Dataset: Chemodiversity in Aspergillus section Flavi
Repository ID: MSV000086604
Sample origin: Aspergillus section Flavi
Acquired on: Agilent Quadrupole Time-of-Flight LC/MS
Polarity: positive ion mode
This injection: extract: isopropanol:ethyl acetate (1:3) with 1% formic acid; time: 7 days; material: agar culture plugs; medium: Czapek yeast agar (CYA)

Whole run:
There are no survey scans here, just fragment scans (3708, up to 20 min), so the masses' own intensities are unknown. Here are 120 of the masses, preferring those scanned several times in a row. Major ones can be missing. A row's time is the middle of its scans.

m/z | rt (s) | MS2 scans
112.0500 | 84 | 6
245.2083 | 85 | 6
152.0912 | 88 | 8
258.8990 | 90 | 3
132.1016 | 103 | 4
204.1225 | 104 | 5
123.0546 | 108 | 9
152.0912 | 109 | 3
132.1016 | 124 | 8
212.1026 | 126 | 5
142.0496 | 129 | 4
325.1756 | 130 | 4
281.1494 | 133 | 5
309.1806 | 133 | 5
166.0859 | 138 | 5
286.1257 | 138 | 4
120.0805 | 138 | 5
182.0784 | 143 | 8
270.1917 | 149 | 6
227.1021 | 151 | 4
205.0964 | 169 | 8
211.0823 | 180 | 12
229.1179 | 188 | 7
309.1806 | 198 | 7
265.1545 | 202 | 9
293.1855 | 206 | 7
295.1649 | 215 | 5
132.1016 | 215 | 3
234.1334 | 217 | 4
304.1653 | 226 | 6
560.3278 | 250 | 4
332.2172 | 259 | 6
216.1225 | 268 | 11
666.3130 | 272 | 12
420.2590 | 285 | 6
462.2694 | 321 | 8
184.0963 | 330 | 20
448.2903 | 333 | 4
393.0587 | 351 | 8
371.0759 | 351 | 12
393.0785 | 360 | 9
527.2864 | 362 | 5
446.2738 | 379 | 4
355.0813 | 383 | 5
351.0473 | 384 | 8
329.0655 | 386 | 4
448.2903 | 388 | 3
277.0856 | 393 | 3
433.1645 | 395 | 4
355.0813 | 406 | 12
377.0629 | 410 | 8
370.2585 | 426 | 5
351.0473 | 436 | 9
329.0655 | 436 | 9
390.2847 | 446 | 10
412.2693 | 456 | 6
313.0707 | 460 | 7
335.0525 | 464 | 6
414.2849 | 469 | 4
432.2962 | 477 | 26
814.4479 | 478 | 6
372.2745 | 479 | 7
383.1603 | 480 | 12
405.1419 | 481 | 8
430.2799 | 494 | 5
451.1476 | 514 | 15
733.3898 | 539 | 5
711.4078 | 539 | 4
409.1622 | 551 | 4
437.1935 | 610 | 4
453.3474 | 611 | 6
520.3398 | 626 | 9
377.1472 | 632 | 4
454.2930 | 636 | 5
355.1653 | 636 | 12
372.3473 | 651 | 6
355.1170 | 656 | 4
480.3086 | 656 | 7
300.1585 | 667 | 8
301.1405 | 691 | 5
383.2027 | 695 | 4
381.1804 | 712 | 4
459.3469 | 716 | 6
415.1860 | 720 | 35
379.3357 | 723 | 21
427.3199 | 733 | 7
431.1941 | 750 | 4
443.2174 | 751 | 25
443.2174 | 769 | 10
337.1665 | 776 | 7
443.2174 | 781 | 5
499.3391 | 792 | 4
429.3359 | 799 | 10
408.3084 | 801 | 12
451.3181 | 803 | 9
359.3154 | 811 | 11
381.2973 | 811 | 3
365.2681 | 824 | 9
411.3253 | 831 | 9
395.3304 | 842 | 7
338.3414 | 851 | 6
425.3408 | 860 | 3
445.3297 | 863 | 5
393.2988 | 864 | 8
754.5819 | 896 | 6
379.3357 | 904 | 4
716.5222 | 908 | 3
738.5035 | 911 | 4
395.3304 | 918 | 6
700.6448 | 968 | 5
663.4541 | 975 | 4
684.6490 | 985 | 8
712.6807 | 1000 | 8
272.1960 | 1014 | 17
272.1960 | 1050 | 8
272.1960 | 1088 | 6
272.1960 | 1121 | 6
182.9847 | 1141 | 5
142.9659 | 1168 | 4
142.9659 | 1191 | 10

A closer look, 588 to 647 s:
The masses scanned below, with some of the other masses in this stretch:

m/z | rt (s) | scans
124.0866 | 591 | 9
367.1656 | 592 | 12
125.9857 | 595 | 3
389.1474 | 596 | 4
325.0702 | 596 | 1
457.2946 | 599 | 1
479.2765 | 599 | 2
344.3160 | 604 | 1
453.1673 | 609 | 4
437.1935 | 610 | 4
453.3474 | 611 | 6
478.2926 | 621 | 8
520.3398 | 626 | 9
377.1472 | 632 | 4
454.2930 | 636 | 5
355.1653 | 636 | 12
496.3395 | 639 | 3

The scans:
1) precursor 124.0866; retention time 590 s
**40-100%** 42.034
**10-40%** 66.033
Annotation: Ion C6H10N3+, likely [M+H]+ of C6H9N3; structure open.
Structure candidates for C6H9N3 [M+H]+, most likely first:
- 2,4,6-trimethyl-1,3,5-triazine, Cc1nc(C)nc(C)n1: 0.18
- other: 0.82
Assigned peaks:
- 42.034 C2H4N+
- 66.033 C4H4N+

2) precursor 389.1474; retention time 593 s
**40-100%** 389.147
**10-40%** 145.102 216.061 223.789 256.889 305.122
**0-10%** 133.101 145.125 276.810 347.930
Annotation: Composition C21H22N2NaO4+; not identified further. Another ion of the same compound would help confirm this.

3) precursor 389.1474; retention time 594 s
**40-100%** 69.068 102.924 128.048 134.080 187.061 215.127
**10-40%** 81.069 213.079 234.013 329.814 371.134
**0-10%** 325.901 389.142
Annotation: Composition C21H22N2NaO4+; not identified further. Another ion of the same compound would help confirm this.

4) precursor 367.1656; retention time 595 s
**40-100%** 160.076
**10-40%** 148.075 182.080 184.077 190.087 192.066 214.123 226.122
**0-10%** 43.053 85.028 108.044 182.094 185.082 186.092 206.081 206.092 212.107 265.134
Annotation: Best ion formula, uncertain: C21H23N2O4+.
Assigned peaks:
- 43.053 C3H7+
- 85.028 C4H5O2+
- 108.044 C6H6NO+
- 148.075 C9H10NO+
- 160.076 C10H10NO+
- 182.080 C9H12NO3+
- 190.087 C11H12NO2+
- 192.066 C10H10NO3+
- 206.081 C11H12NO3+
- 212.107 C14H14NO+
- 214.123 C14H16NO+
- 226.122 C15H16NO+
- 265.134 C17H17N2O+

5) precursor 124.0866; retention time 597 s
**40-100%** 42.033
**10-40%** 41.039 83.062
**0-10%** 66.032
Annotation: Ion C6H10N3+, likely [M+H]+ of C6H9N3; structure open.
Structure candidates for C6H9N3 [M+H]+, most likely first:
- 2,4,6-trimethyl-1,3,5-triazine, Cc1nc(C)nc(C)n1: 0.31
- other: 0.69
Assigned peaks:
- 41.039 C3H5+
- 42.033 C2H4N+

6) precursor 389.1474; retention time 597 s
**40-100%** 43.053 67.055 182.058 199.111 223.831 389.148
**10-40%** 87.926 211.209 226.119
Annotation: Ion C21H22N2NaO4+, likely [M+Na]+ of C21H22N2O4; structure open. Likely class: Isoindoles and derivatives. Another ion of the same compound would help confirm this.
Assigned peaks:
- 67.055 C5H7+
- 182.058 C10H9NNaO+
- 199.111 C14H15O+
- 226.119 C13H17NNaO+
- 389.148 precursor

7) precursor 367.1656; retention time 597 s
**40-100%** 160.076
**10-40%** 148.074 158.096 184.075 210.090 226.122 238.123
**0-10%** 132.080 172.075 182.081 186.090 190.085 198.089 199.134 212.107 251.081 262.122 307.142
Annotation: Ion C21H23N2O4+, likely [M+H]+ of C21H22N2O4; structure open.
Structure candidates for C21H22N2O4 [M+H]+, most likely first:
- Speradine a, CC(=O)C1=C(O)C2C3C4C(=O)N(C)c5cccc(c54)CC3C(C)(C)N2C1=O: 0.42
- other: 0.58
Assigned peaks:
- 132.080 C9H10N+
- 148.074 C9H10NO+
- 158.096 C11H12N+
- 160.076 C10H10NO+
- 172.075 C11H10NO+
- 182.081 C9H12NO3+
- 184.075 C12H10NO+
- 186.090 C12H12NO+
- 190.085 C11H12NO2+
- 210.090 C14H12NO+
- 212.107 C14H14NO+
- 226.122 C15H16NO+
- 238.123 C16H16NO+
- 251.081 C15H11N2O2+
- 262.122 C18H16NO+
- 307.142 C19H19N2O2+

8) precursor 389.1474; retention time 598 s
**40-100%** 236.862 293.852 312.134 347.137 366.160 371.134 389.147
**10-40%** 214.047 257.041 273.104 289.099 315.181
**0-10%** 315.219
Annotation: Composition C21H22N2NaO4+; not identified further. Another ion of the same compound would help confirm this.

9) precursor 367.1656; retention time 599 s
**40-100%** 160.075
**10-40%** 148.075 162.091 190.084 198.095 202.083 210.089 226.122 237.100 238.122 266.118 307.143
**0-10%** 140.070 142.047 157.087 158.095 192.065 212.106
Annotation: Ion C21H23N2O4+, likely [M+H]+ of C21H22N2O4; structure open.
Assigned peaks:
- 140.070 C7H10NO2+
- 148.075 C9H10NO+
- 158.095 C11H12N+
- 160.075 C10H10NO+
- 162.091 C10H12NO+
- 192.065 C10H10NO3+
- 210.089 C11H14O4+•
- 212.106 C14H14NO+
- 226.122 C15H16NO+
- 237.100 C15H13N2O+
- 238.122 C16H16NO+
- 266.118 C17H16NO2+
- 307.143 C19H19N2O2+

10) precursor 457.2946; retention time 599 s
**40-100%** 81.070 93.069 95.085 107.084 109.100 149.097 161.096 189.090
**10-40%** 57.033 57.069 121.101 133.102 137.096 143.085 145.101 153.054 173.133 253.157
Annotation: Best ion formula, uncertain: C28H41O5+.
Assigned peaks:
- 57.033 C3H5O+
- 57.069 C4H9+
- 81.070 C6H9+
- 93.069 C7H9+
- 95.085 C7H11+
- 109.100 C8H13+
- 121.101 C9H13+
- 133.102 C10H13+
- 137.096 C9H13O+
- 143.085 C11H11+
- 145.101 C11H13+
- 149.097 C10H13O+
- 153.054 C8H9O3+
- 161.096 C11H13O+
- 173.133 C13H17+
- 189.090 C12H13O2+
- 253.157 C18H21O+

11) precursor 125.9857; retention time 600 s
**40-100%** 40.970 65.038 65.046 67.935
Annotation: Reads as inorganic or metal-containing ion. This scan alone may not settle the call.

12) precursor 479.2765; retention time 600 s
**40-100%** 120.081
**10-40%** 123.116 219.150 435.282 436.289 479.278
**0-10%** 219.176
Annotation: Small ions: 123.116 C9H15+, 120.081 C8H10N+. Often a marker: 120.081 (phenylalanine immonium); isomers are possible.

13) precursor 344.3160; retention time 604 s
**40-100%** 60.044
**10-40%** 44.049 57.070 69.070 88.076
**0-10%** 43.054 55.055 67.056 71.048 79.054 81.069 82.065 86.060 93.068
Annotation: Ion C20H42NO3+, likely [M+H]+ of C20H41NO3; structure open.
Structure candidates for C20H41NO3 [M+H]+, most likely first:
- 4-(hydroxymethyl)-2-methyl-6-tetradecyl-1,3-oxazinan-5-ol, CCCCCCCCCCCCCCC1OC(C)NC(CO)C1O: 0.18
- other: 0.82
Assigned peaks:
- 43.054 C3H7+
- 44.049 C2H6N+
- 55.055 C4H7+
- 57.070 C4H9+
- 60.044 C2H6NO+
- 69.070 C5H9+
- 71.048 C4H7O+
- 79.054 C6H7+
- 81.069 C6H9+
- 82.065 C5H8N+
- 86.060 C4H8NO+
- 88.076 C4H10NO+

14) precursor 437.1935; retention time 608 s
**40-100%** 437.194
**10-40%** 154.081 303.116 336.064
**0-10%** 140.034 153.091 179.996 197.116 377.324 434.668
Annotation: Best ion formula, uncertain: C24H30NaO6+. This scan alone may not settle the call.

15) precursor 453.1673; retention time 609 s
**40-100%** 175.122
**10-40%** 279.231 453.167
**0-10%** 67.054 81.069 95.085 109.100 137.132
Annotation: Small ions: 95.085 C7H11+, 81.069 C6H9+, 67.054 C5H7+.

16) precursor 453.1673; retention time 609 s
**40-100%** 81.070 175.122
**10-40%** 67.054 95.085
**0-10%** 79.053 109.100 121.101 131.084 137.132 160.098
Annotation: Small ions: 131.084 C10H11+, 109.100 C8H13+, 95.085 C7H11+, 81.070 C6H9+, 67.054 C5H7+. Candidate ion formulas, none certain: C21H29N2O7S+ 0.09.

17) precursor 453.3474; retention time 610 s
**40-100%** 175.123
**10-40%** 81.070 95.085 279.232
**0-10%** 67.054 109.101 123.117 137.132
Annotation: Best ion formula, uncertain: C29H45N2O2+.
Assigned peaks:
- 67.054 C5H7+
- 81.070 C6H9+
- 95.085 C7H11+
- 109.101 C8H13+
- 123.117 C9H15+
- 137.132 C10H17+
- 175.123 C11H15N2+
- 279.232 C18H31O2+

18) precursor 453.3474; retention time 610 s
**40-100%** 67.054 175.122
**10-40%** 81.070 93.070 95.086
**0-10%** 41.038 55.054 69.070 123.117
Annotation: Best ion formula, uncertain: C29H45N2O2+. This scan alone may not settle the call.
Assigned peaks:
- 41.038 C3H5+
- 55.054 C4H7+
- 67.054 C5H7+
- 69.070 C5H9+
- 81.070 C6H9+
- 93.070 C7H9+
- 95.086 C7H11+
- 123.117 C9H15+
- 175.122 C11H15N2+

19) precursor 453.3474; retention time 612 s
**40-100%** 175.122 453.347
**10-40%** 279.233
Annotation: Best ion formula, uncertain: C29H45N2O2+.
Assigned peaks:
- 175.122 C11H15N2+
- 279.233 C18H31O2+
- 453.347 precursor

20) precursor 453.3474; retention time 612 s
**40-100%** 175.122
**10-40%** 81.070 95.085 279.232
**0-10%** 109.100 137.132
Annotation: Best ion formula, uncertain: C29H45N2O2+.
Assigned peaks:
- 81.070 C6H9+
- 95.085 C7H11+
- 109.100 C8H13+
- 137.132 C10H17+
- 175.122 C11H15N2+
- 279.232 C18H31O2+

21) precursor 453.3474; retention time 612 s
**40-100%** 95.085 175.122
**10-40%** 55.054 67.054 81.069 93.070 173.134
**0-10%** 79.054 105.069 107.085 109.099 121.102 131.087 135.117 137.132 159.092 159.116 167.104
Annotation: Best ion formula, uncertain: C29H45N2O2+. This scan alone may not settle the call.
Assigned peaks:
- 55.054 C4H7+
- 67.054 C5H7+
- 79.054 C6H7+
- 81.069 C6H9+
- 93.070 C7H9+
- 95.085 C7H11+
- 105.069 C8H9+
- 107.085 C8H11+
- 135.117 C10H15+
- 137.132 C10H17+
- 159.092 C10H11N2+
- 159.116 C12H15+
- 175.122 C11H15N2+

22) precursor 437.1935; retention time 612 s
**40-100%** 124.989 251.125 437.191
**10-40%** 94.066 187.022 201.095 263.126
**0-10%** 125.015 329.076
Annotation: Best ion formula, uncertain: C24H30NaO6+. This scan alone may not settle the call.
Assigned peaks:
- 187.022 C7H7O6+
- 251.125 C12H20NaO4+
- 437.191 precursor

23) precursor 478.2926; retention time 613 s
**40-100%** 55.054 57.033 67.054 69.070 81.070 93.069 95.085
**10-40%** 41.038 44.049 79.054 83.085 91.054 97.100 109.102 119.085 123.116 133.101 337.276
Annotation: Ion C23H45NO7P+, likely [M+H]+ of C23H44NO7P; structure open. Likely class: Glycerophospholipids.
Assigned peaks:
- 41.038 C3H5+
- 44.049 C2H6N+
- 55.054 C4H7+
- 57.033 C3H5O+
- 67.054 C5H7+
- 69.070 C5H9+
- 79.054 C6H7+
- 81.070 C6H9+
- 83.085 C6H11+
- 91.054 C7H7+
- 93.069 C7H9+
- 95.085 C7H11+
- 97.100 C7H13+
- 109.102 C8H13+
- 119.085 C9H11+
- 123.116 C9H15+
- 133.101 C10H13+

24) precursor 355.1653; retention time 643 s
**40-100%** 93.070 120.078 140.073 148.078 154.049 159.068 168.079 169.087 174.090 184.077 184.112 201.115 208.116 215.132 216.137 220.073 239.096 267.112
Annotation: Small ions: 93.070 C7H9+.

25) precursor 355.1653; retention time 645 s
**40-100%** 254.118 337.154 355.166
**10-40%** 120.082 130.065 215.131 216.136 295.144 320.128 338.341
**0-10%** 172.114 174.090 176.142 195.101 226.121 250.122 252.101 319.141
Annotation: Tentatively Asperorydine H, CNc1cccc2c1C(=O)C1C3C(O)=C(C(C)=O)C(=O)N3C(C)(C)C1C2 (C20H22N2O4, [M+H]+).
Structure candidates for C20H22N2O4 [M+H]+, most likely first:
- Asperorydine H, CNc1cccc2c1C(=O)C1C3C(O)=C(C(C)=O)C(=O)N3C(C)(C)C1C2: 0.61
- other: 0.39
Assigned peaks:
- 130.065 C9H8N+
- 174.090 C11H12NO+
- 176.142 C12H18N+
- 195.101 C11H15O3+
- 215.131 C14H17NO+•
- 216.136 C14H18NO+
- 226.121 C15H16NO+
- 250.122 C17H16NO+
- 252.101 C16H14NO2+
- 254.118 C16H16NO2+
- 295.144 C18H19N2O2+
- 319.141 C20H19N2O2+
- 320.128 C20H18NO3+
- 337.154 C20H21N2O3+
- 355.166 precursor

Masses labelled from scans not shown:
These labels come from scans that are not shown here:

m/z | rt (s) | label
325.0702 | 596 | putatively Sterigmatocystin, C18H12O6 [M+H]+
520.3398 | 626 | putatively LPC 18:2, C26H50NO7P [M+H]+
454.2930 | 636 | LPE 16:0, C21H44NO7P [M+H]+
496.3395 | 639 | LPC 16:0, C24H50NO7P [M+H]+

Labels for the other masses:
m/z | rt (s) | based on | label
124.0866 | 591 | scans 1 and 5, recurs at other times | probably C6H9N3 [M+H]+ (perhaps background, or a peak's tail)
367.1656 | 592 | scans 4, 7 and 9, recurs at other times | probably C21H22N2O4 [M+H]+ (perhaps background, or a peak's tail)
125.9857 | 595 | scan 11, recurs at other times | probably an inorganic or metal-containing ion (perhaps background, or a peak's tail)
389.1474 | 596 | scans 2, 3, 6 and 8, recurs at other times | probably C21H22N2O4 [M+Na]+ (perhaps background, or a peak's tail)
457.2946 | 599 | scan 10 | tentatively C28H41O5+
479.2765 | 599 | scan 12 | unassigned
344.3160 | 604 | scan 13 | probably C20H41NO3 [M+H]+
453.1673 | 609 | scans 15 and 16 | unassigned
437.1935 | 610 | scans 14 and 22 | tentatively C24H30NaO6+
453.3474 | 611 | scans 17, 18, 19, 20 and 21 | tentatively C29H45N2O2+
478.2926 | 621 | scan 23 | probably C23H44NO7P [M+H]+
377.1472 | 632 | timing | probably [M+Na]+ of the molecule that gives 355.1653 (tentatively Asperorydine H)
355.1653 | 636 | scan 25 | tentatively Asperorydine H, C20H22N2O4 [M+H]+

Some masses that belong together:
- At 636 s, 2 masses probably come from one molecule, tentatively Asperorydine H (C20H22N2O4): 355.1653 [M+H]+ and 377.1472 [M+Na]+.